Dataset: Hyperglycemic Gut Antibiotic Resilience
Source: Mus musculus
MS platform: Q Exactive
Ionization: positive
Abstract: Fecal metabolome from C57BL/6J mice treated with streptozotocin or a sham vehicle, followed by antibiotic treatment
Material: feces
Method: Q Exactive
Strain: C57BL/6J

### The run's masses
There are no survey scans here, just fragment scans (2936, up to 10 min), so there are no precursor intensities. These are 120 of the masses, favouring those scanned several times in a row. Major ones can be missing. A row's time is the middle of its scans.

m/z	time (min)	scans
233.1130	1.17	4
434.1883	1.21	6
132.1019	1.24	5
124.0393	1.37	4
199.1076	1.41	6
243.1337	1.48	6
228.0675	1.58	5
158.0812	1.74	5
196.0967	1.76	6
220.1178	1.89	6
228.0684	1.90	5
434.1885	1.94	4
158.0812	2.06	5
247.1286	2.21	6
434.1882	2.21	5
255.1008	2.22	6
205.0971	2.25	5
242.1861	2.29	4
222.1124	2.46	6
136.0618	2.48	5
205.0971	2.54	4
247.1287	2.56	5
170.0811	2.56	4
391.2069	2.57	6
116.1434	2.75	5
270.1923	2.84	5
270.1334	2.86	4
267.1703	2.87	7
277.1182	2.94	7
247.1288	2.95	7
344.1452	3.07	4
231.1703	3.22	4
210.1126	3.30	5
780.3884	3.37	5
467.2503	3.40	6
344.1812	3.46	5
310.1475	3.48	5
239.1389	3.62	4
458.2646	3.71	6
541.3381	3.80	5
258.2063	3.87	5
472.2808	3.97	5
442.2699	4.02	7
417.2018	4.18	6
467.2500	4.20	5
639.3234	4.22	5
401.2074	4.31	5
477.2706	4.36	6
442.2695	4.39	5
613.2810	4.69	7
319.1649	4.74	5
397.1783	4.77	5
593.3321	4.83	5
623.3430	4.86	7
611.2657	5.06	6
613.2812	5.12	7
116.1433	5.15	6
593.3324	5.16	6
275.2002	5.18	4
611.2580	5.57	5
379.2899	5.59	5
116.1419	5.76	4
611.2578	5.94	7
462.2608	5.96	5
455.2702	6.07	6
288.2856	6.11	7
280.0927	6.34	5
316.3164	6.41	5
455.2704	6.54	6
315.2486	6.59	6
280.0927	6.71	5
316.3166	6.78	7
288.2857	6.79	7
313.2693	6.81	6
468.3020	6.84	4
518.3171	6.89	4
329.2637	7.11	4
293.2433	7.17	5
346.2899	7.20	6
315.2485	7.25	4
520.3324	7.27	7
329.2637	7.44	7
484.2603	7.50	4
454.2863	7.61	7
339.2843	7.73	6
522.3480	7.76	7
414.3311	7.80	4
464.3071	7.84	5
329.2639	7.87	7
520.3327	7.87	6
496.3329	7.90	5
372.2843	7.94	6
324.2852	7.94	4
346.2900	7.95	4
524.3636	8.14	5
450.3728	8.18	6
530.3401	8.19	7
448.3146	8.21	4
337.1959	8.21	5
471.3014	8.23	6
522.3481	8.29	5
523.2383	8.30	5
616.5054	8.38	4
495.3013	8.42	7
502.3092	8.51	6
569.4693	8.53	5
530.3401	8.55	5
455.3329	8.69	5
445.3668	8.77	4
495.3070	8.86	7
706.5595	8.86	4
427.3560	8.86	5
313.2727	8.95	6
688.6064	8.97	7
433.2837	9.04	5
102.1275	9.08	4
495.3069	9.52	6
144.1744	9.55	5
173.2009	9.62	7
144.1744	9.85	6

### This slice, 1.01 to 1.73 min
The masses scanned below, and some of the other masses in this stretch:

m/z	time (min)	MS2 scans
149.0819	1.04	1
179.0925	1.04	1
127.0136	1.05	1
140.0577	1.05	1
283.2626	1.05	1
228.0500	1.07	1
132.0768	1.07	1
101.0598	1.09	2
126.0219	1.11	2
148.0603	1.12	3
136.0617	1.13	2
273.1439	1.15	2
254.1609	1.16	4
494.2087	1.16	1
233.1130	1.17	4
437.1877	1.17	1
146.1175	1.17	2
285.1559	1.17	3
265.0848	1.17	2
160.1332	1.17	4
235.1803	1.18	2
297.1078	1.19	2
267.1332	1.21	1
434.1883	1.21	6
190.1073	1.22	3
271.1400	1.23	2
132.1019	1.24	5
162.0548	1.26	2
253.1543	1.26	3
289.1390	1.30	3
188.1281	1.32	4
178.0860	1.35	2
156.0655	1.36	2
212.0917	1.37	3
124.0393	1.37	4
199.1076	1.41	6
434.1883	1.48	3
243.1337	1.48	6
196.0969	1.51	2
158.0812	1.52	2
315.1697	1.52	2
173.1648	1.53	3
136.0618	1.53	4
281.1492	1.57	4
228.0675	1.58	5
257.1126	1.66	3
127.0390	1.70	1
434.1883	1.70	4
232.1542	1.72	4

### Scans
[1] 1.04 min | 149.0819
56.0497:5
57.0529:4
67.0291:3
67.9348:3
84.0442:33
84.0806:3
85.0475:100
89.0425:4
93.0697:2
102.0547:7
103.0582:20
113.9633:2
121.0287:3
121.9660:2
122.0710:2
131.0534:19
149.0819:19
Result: Best ion formula, uncertain: C7H9N4+. The call may need more than this one scan. Some main peaks are unassigned, so the spectrum may be mixed.

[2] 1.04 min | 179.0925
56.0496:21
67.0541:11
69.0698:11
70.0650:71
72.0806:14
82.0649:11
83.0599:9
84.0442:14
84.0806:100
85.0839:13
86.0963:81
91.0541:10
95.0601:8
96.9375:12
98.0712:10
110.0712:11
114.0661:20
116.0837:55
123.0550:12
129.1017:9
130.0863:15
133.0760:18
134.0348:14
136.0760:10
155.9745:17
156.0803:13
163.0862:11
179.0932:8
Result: Best ion formula, uncertain: C8H11N4O+. Another ion of the same compound would help confirm this. Estimated probability 0.89.
Fragment ions: 56.0496 C3H6N+ (loss of C5H5N3O); 67.0541 C5H7+ (loss of C3H4N4O); 69.0698 C5H9+ (loss of C3H2N4O); 70.0650 C4H8N+ (loss of C4H3N3O); 82.0649 C5H8N+ (loss of C3H3N3O); 83.0599 C4H7N2+ (loss of C4H4N2O); 84.0442 C4H6NO+ (loss of C4H5N3); 84.0806 C5H10N+ (loss of C3HN3O); 95.0601 C5H7N2+ (loss of C3H4N2O); 98.0712 C4H8N3+ (loss of C4H3NO); 110.0712 C5H8N3+ (loss of C3H3NO); 114.0661 C4H8N3O+ (loss of C4H3N); 123.0550 C6H7N2O+ (loss of C2H4N2); 134.0348 C6H4N3O+ (loss of C2H7N); 179.0932 precursor

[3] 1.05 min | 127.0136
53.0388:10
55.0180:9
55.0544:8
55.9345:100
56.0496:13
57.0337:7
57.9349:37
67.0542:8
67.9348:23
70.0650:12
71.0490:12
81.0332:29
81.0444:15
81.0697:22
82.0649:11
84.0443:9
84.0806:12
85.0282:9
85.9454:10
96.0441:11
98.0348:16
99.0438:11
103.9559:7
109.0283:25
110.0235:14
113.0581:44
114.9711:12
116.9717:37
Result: Fragments with one fitting formula: 55.0180 C3H3O+.

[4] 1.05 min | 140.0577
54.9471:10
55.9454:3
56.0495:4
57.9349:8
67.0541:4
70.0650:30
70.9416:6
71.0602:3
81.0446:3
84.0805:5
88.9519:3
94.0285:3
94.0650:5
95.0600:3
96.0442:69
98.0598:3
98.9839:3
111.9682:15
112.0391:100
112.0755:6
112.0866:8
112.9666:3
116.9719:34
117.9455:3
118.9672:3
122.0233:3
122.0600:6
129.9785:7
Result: Fragments with one fitting formula: 112.0391 C5H6NO2+, 96.0442 C5H6NO+, 70.0650 C4H8N+. Commonly read as 70.0650 (proline immonium), though other structures fit.

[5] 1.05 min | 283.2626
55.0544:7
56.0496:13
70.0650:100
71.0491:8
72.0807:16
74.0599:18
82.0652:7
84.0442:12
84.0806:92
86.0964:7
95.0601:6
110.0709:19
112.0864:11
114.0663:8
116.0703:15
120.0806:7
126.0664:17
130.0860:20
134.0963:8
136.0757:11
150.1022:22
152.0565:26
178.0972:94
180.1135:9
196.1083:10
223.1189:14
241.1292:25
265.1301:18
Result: Fragments with one fitting formula: 82.0652 C5H8N+, 74.0599 C3H8NO+, 72.0807 C4H10N+, 71.0491 C4H7O+, 70.0650 C4H8N+, 56.0496 C3H6N+, 55.0544 C4H7+. Commonly read as 70.0650 (proline immonium), though other structures fit.

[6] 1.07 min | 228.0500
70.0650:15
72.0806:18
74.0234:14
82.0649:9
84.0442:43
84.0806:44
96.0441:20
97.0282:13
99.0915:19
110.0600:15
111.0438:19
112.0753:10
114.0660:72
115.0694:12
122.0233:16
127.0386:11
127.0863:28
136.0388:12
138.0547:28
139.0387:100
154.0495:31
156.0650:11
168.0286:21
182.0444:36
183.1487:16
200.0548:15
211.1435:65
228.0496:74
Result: Likely formula C9H9NO6 ([M+H]+, ion C9H10NO6+). Estimated probability 0.75.
Fragment ions: 74.0234 C2H4NO2+ (loss of C7H6O4); 82.0649 C5H8N+ (loss of C4H2O6); 84.0442 C4H6NO+ (loss of C5H4O5); 96.0441 C5H6NO+ (loss of C4H4O5); 97.0282 C5H5O2+ (loss of C4H5NO4); 110.0600 C6H8NO+ (loss of C3H2O5); 111.0438 C6H7O2+ (loss of C3H3NO4); 112.0753 C6H10NO+ (loss of C3O5); 122.0233 C6H4NO2+ (loss of C3H6O4); 127.0386 C6H7O3+ (loss of C3H3NO3); 136.0388 C7H6NO2+ (loss of C2H4O4); 138.0547 C7H8NO2+ (loss of C2H2O4); 139.0387 C7H7O3+ (loss of C2H3NO3); 154.0495 C7H8NO3+ (loss of C2H2O3); 156.0650 C7H10NO3+ (loss of C2O3); 168.0286 C7H6NO4+ (loss of C2H4O2); 182.0444 C8H8NO4+ (loss of CH2O2); 200.0548 C8H10NO5+ (loss of CO); 228.0496 precursor

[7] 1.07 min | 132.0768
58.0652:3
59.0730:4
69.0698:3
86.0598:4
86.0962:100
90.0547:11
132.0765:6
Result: The ion is C4H10N3O2+. Some main peaks are unassigned, so the spectrum may be mixed.

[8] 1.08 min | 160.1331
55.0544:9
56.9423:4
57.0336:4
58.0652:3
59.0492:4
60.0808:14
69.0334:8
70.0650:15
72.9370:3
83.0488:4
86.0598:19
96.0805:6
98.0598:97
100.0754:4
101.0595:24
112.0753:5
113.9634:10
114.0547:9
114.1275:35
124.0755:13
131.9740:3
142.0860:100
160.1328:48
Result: The ion is C8H18NO2+. Estimated probability 1.00. Likely class: Carboxylic acids and derivatives.
Fragment ions: 55.0544 C4H7+ (loss of C4H11NO2); 57.0336 C3H5O+ (loss of C5H13NO); 59.0492 C3H7O+ (loss of C5H11NO); 60.0808 C3H10N+ (loss of C5H8O2); 69.0334 C4H5O+; 70.0650 C4H8N+ (loss of C4H10O2); 83.0488 C5H7O+; 86.0598 C4H8NO+ (loss of C4H10O); 96.0805 C6H10N+; 98.0598 C5H8NO+; 101.0595 C5H9O2+ (loss of C3H9N); 112.0753 C6H10NO+; 114.1275 C7H16N+ (loss of CH2O2); 160.1328 precursor

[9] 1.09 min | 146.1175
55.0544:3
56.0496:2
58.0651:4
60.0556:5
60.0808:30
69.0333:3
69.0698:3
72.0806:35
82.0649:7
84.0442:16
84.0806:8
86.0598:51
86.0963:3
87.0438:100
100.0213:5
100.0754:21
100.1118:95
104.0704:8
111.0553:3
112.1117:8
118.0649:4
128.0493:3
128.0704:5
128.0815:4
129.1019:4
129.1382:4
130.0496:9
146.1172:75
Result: The ion is C7H16NO2+. A better scan would help confirm this. Estimated probability 0.98.
Fragment ions: 58.0651 C3H8N+ (loss of C4H8O2); 60.0808 C3H10N+ (loss of C4H6O2); 72.0806 C4H10N+ (loss of C3H6O2); 82.0649 C5H8N+; 84.0442 C4H6NO+; 84.0806 C5H10N+ (loss of C2H6O2); 86.0598 C4H8NO+ (loss of C3H8O); 87.0438 C4H7O2+ (loss of C3H9N); 100.0754 C5H10NO+ (loss of C2H6O); 100.1118 C6H14N+ (loss of CH2O2); 104.0704 C4H10NO2+ (loss of C3H6); 146.1172 precursor

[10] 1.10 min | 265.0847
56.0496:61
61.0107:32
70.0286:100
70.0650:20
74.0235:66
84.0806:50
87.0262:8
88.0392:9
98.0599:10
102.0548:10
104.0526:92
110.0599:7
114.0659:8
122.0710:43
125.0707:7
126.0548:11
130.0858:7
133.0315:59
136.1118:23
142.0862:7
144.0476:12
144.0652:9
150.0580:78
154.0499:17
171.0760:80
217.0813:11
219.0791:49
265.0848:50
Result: Likely CSCCC(NC(=O)CC(N)C(=O)O)C(=O)O (C9H16N2O5S, [M+H]+). Estimated probability 0.78.
Fragment ions: 56.0496 C3H6N+; 61.0107 C2H5S+; 70.0286 C3H4NO+ (loss of C6H13NO4S); 70.0650 C4H8N+ (loss of C5H9NO5S); 74.0235 C2H4NO2+ (loss of C7H13NO3S); 84.0806 C5H10N+ (loss of C4H7NO5S); 87.0262 C4H7S+ (loss of C5H10N2O5); 88.0392 C3H6NO2+ (loss of C6H11NO3S); 98.0599 C5H8NO+ (loss of C4H9NO4S); 102.0548 C4H8NO2+ (loss of C5H9NO3S); 104.0526 C4H10NS+ (loss of C5H7NO5); 110.0599 C6H8NO+ (loss of C3H9NO4S); 125.0707 C6H9N2O+ (loss of C3H8O4S); 126.0548 C6H8NO2+ (loss of C3H9NO3S); 130.0858 C6H12NO2+ (loss of C3H5NO3S); 133.0315 C5H9O2S+ (*C(CCSC)C(=O)O); 136.1118 C9H14N+ (loss of H3NO5S); 142.0862 C7H12NO2+ (loss of C2H5NO3S); 144.0476 C6H10NOS+ (loss of C3H7NO4); 144.0652 C6H10NO3+ (loss of C3H7NO2S); 150.0580 C5H12NO2S+ (*NC(CCSC)C(=O)O); 154.0499 C7H8NO3+; 171.0760 C7H11N2O3+ (loss of C2H6O2S); 217.0813 C8H13N2O5+ (loss of CH4S); 219.0791 C8H15N2O3S+ (loss of CH2O2); 265.0848 precursor
Possible structures for C9H16N2O5S [M+H]+ (probability): CSCCC(NC(=O)CC(N)C(=O)O)C(=O)O 0.78; something else 0.22

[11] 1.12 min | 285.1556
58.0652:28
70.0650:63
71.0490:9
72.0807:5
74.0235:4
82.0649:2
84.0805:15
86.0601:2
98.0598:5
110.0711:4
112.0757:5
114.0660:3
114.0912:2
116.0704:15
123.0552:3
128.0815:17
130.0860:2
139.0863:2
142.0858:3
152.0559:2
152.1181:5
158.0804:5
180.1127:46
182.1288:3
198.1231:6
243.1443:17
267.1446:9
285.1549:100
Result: Likely formula C12H20N4O4 ([M+H]+, ion C12H21N4O4+). Estimated probability 0.81. Likely class: Carboxylic acids and derivatives.
Fragment ions: 58.0652 C3H8N+; 70.0650 C4H8N+; 71.0490 C4H7O+; 72.0807 C4H10N+; 74.0235 C2H4NO2+; 84.0805 C5H10N+; 98.0598 C5H8NO+ (loss of C7H13N3O3); 110.0711 C5H8N3+ (loss of C7H13NO4); 112.0757 C6H10NO+ (loss of C6H11N3O3); 114.0660 C4H8N3O+ (loss of C8H13NO3); 116.0704 C5H10NO2+ (loss of C7H11N3O2); 123.0552 C6H7N2O+ (loss of C6H14N2O3); 128.0815 C5H10N3O+ (loss of C7H11NO3); 142.0858 C7H12NO2+ (loss of C5H9N3O2); 152.1181 C8H14N3+ (loss of C4H7NO4); 158.0804 C7H12NO3+ (loss of C5H9N3O); 180.1127 C9H14N3O+ (loss of C3H7NO3); 182.1288 C9H16N3O+ (loss of C3H5NO3); 198.1231 C9H16N3O2+ (loss of C3H5NO2); 243.1443 C10H19N4O3+ (loss of C2H2O); 267.1446 C12H19N4O3+ (loss of H2O); 285.1549 precursor
Possible structures for C12H20N4O4 [M+H]+ (probability): CC(=O)NC(CCCN=C1NC(=O)C(C)N1C)C(=O)O (in silico) 0.13; something else 0.87

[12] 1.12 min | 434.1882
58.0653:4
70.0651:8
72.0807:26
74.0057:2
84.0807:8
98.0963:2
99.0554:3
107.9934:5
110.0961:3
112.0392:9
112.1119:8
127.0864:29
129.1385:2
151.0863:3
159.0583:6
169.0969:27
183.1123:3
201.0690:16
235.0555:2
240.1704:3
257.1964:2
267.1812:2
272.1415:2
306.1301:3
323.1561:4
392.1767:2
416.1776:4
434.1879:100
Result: Likely formula C17H31N5O4S2 ([M+H]+, ion C17H32N5O4S2+). Estimated probability 0.85. Likely class: Carboxylic acids and derivatives.
Fragment ions: 58.0653 C3H8N+; 70.0651 C4H8N+; 72.0807 C4H10N+; 74.0057 C2H4NS+; 84.0807 C5H10N+; 98.0963 C6H12N+; 99.0554 C4H7N2O+; 107.9934 C2H6NS2+; 110.0961 C7H12N+; 112.0392 C5H6NO2+; 112.1119 C7H14N+; 127.0864 C6H11N2O+; 129.1385 C7H17N2+; 151.0863 C8H11N2O+; 159.0583 C6H11N2OS+; 169.0969 C8H13N2O2+; 183.1123 C9H15N2O2+; 235.0555 C8H15N2O2S2+ (loss of C9H17N3O2); 240.1704 C12H22N3O2+ (loss of C5H10N2O2S2); 257.1964 C12H25N4O2+ (loss of C5H7NO2S2); 267.1812 C13H23N4O2+ (loss of C4H9NO2S2); 272.1415 C12H22N3O2S+ (loss of C5H10N2O2S); 306.1301 C12H24N3O2S2+ (loss of C5H8N2O2); 323.1561 C12H27N4O2S2+ (loss of C5H5NO2); 392.1767 C15H30N5O3S2+ (loss of C2H2O); 416.1776 C17H30N5O3S2+ (loss of H2O); 434.1879 precursor

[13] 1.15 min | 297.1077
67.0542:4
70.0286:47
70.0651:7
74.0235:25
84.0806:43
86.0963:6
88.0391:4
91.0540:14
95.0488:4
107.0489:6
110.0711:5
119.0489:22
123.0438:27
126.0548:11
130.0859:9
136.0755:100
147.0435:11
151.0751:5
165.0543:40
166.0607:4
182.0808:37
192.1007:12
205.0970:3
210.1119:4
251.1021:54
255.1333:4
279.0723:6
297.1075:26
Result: [M+H]+ of C13H16N2O6; a weak lead is NC(CC(=O)NC(Cc1ccc(O)cc1)C(=O)O)C(=O)O or something close to it. Estimated probability 0.50.
Fragment ions: 70.0286 C3H4NO+; 70.0651 C4H8N+; 74.0235 C2H4NO2+; 84.0806 C5H10N+; 86.0963 C5H12N+; 88.0391 C3H6NO2+; 91.0540 C7H7+; 107.0489 C7H7O+ (loss of C6H10N2O5); 119.0489 C8H7O+ (loss of C5H10N2O5); 123.0438 C7H7O2+ (loss of C6H10N2O4); 126.0548 C6H8NO2+ (loss of C7H9NO4); 130.0859 C6H12NO2+ (loss of C7H5NO4); 136.0755 C8H10NO+ (loss of C5H7NO5); 147.0435 C9H7O2+ (loss of C4H10N2O4); 151.0751 C9H11O2+ (loss of C4H6N2O4); 165.0543 C9H9O3+ (loss of C4H8N2O3); 182.0808 C9H12NO3+ (loss of C4H5NO3); 192.1007 C11H14NO2+ (loss of C2H3NO4); 251.1021 C12H15N2O4+ (loss of CH2O2); 297.1075 precursor
Possible structures for C13H16N2O6 [M+H]+ (probability): NC(CC(=O)NC(Cc1ccc(O)cc1)C(=O)O)C(=O)O 0.22; Aspartyltyrosine, NC(CC(=O)O)C(=O)NC(Cc1ccc(O)cc1)C(=O)O 0.13; something else 0.65

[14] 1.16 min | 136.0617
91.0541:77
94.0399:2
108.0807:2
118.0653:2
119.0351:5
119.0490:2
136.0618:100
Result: The ion is C5H6N5+.

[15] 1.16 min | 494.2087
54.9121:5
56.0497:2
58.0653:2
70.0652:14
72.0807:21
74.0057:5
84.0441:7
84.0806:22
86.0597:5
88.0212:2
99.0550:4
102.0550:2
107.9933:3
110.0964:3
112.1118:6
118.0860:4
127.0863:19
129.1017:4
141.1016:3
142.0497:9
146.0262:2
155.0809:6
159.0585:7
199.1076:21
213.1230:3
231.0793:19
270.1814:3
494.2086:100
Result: Fragments with one fitting formula: 142.0497 C6H8NO3+, 127.0863 C6H11N2O+, 118.0860 C5H12NO2+, 112.1118 C7H14N+, 110.0964 C7H12N+, 102.0550 C4H8NO2+, 99.0550 C4H7N2O+, 86.0597 C4H8NO+, 84.0806 C5H10N+, 84.0441 C4H6NO+, 72.0807 C4H10N+, 70.0652 C4H8N+, 58.0653 C3H8N+, 56.0497 C3H6N+. Commonly read as 84.0806 (lysine or pipecolate immonium), 84.0441 (glutamate or glutamine fragment), 70.0652 (proline immonium), though other structures fit.

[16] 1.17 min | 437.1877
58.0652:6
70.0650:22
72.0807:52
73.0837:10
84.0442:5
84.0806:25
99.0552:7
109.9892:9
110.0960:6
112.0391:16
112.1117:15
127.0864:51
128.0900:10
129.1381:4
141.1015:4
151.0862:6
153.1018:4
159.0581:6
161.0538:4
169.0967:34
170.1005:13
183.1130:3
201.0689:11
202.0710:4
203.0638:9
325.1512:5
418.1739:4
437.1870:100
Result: Best ion formula, uncertain: C16H29N4O10+. Another ion of the same compound would help confirm this. Estimated probability 0.54.
Fragment ions: 58.0652 C3H8N+; 70.0650 C4H8N+; 72.0807 C4H10N+; 84.0442 C4H6NO+; 84.0806 C5H10N+; 99.0552 C4H7N2O+; 110.0960 C7H12N+; 112.0391 C5H6NO2+; 112.1117 C7H14N+; 127.0864 C6H11N2O+; 129.1381 C7H17N2+; 141.1015 C7H13N2O+; 151.0862 C8H11N2O+; 153.1018 C8H13N2O+; 169.0967 C8H13N2O2+; 183.1130 C9H15N2O2+; 325.1512 C14H21N4O5+; 437.1870 precursor

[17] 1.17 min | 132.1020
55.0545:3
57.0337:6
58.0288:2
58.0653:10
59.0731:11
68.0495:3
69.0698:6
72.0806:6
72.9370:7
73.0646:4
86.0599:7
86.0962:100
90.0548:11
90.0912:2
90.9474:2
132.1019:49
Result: [M+H]+ of C6H13NO2; a weak lead is Leucine, CC(C)CC(N)C(=O)O or something close to it. Estimated probability 0.52. Likely class: Carboxylic acids and derivatives.
Fragment ions: 57.0337 C3H5O+ (loss of C3H9NO); 58.0653 C3H8N+ (loss of C3H6O2); 69.0698 C5H9+ (loss of CH5NO2); 72.0806 C4H10N+ (loss of C2H4O2); 86.0599 C4H8NO+ (loss of C2H6O); 86.0962 C5H12N+ (loss of CH2O2); 90.0548 C3H8NO2+ (loss of C3H6); 132.1019 precursor

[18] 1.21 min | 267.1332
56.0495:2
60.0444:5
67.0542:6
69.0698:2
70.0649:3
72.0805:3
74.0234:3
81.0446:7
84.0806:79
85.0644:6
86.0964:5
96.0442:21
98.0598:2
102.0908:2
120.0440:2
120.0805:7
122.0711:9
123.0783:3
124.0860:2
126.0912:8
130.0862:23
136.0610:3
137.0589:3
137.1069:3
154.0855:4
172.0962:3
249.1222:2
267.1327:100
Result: Likely formula C13H18N2O4 ([M+H]+, ion C13H19N2O4+). Estimated probability 0.70. Likely class: Carboxylic acids and derivatives.
Fragment ions: 60.0444 C2H6NO+; 67.0542 C5H7+; 70.0649 C4H8N+ (loss of C9H11NO4); 72.0805 C4H10N+ (loss of C9H9NO4); 81.0446 C4H5N2+ (loss of C9H14O4); 84.0806 C5H10N+ (loss of C8H9NO4); 85.0644 C5H9O+ (loss of C8H10N2O3); 86.0964 C5H12N+ (loss of C8H7NO4); 96.0442 C5H6NO+ (loss of C8H13NO3); 120.0805 C8H10N+ (loss of C5H9NO4); 126.0912 C7H12NO+ (loss of C6H7NO3); 130.0862 C6H12NO2+ (loss of C7H7NO2); 154.0855 C8H12NO2+ (loss of C5H7NO2); 267.1327 precursor
Possible structures for C13H18N2O4 [M+H]+ (probability): CC(=O)NC(CCCCn1ccc(=O)cc1)C(=O)O (in silico) 0.12; CC(=O)NC(CCCC[n+]1cccc(O)c1)C(=O)[O-] (in silico) 0.03; something else 0.85

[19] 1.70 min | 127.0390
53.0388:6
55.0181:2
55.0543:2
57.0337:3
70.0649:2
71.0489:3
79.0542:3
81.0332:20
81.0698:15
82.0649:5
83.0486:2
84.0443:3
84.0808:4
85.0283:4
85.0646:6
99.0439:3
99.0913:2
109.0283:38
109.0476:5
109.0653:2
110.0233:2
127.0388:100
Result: Losses from the precursor: H2O to 109.0283, CH2O2 to 81.0332, C2H2O3 to 53.0388. Fragments with one fitting formula: 109.0283 C6H5O2+, 99.0439 C5H7O2+, 85.0283 C4H5O2+, 81.0332 C5H5O+, 79.0542 C6H7+, 71.0489 C4H7O+, 57.0337 C3H5O+, 55.0543 C4H7+, 53.0388 C4H5+.

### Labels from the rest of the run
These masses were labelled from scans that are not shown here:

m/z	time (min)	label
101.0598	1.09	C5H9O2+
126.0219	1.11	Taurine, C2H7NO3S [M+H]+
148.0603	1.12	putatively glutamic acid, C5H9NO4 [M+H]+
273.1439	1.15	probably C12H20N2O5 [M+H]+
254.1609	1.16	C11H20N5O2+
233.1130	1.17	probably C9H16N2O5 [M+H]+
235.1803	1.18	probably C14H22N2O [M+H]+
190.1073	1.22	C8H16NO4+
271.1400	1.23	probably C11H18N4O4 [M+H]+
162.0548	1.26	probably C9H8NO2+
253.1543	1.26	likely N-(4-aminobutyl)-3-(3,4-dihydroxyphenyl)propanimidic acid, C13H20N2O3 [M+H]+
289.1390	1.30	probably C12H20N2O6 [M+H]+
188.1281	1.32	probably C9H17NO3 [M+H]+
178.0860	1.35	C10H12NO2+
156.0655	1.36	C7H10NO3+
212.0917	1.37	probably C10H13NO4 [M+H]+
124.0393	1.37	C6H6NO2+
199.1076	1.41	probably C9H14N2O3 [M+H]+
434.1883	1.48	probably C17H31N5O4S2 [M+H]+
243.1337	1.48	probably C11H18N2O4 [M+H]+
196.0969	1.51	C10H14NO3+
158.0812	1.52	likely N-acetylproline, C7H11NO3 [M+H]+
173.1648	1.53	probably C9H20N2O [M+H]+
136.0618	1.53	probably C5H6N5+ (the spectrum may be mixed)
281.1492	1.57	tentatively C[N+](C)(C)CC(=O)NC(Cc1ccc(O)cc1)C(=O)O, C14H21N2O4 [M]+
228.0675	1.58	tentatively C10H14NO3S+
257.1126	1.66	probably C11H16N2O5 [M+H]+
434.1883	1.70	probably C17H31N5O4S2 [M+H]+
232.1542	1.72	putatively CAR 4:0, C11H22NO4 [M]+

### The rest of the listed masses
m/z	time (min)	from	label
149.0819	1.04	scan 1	tentatively C7H9N4+ (the spectrum may be mixed)
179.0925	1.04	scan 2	tentatively C8H11N4O+
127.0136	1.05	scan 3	no label
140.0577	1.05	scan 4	no label
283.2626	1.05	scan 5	no label
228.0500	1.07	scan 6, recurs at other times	probably C9H9NO6 [M+H]+ (perhaps background, or a peak's tail)
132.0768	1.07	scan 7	probably C4H10N3O2+ (the spectrum may be mixed)
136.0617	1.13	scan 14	probably C5H6N5+
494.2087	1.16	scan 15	no label
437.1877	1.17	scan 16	tentatively C16H29N4O10+
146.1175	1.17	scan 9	probably C7H16NO2+
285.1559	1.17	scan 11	probably C12H20N4O4 [M+H]+
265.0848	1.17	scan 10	likely CSCCC(NC(=O)CC(N)C(=O)O)C(=O)O, C9H16N2O5S [M+H]+
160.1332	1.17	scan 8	C8H18NO2+
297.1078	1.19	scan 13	tentatively NC(CC(=O)NC(Cc1ccc(O)cc1)C(=O)O)C(=O)O or an isomer, C13H16N2O6 [M+H]+
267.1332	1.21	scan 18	probably C13H18N2O4 [M+H]+
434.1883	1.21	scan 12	probably C17H31N5O4S2 [M+H]+
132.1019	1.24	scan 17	tentatively Leucine or an isomer, C6H13NO2 [M+H]+
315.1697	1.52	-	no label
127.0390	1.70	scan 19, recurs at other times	no label (perhaps background, or a peak's tail)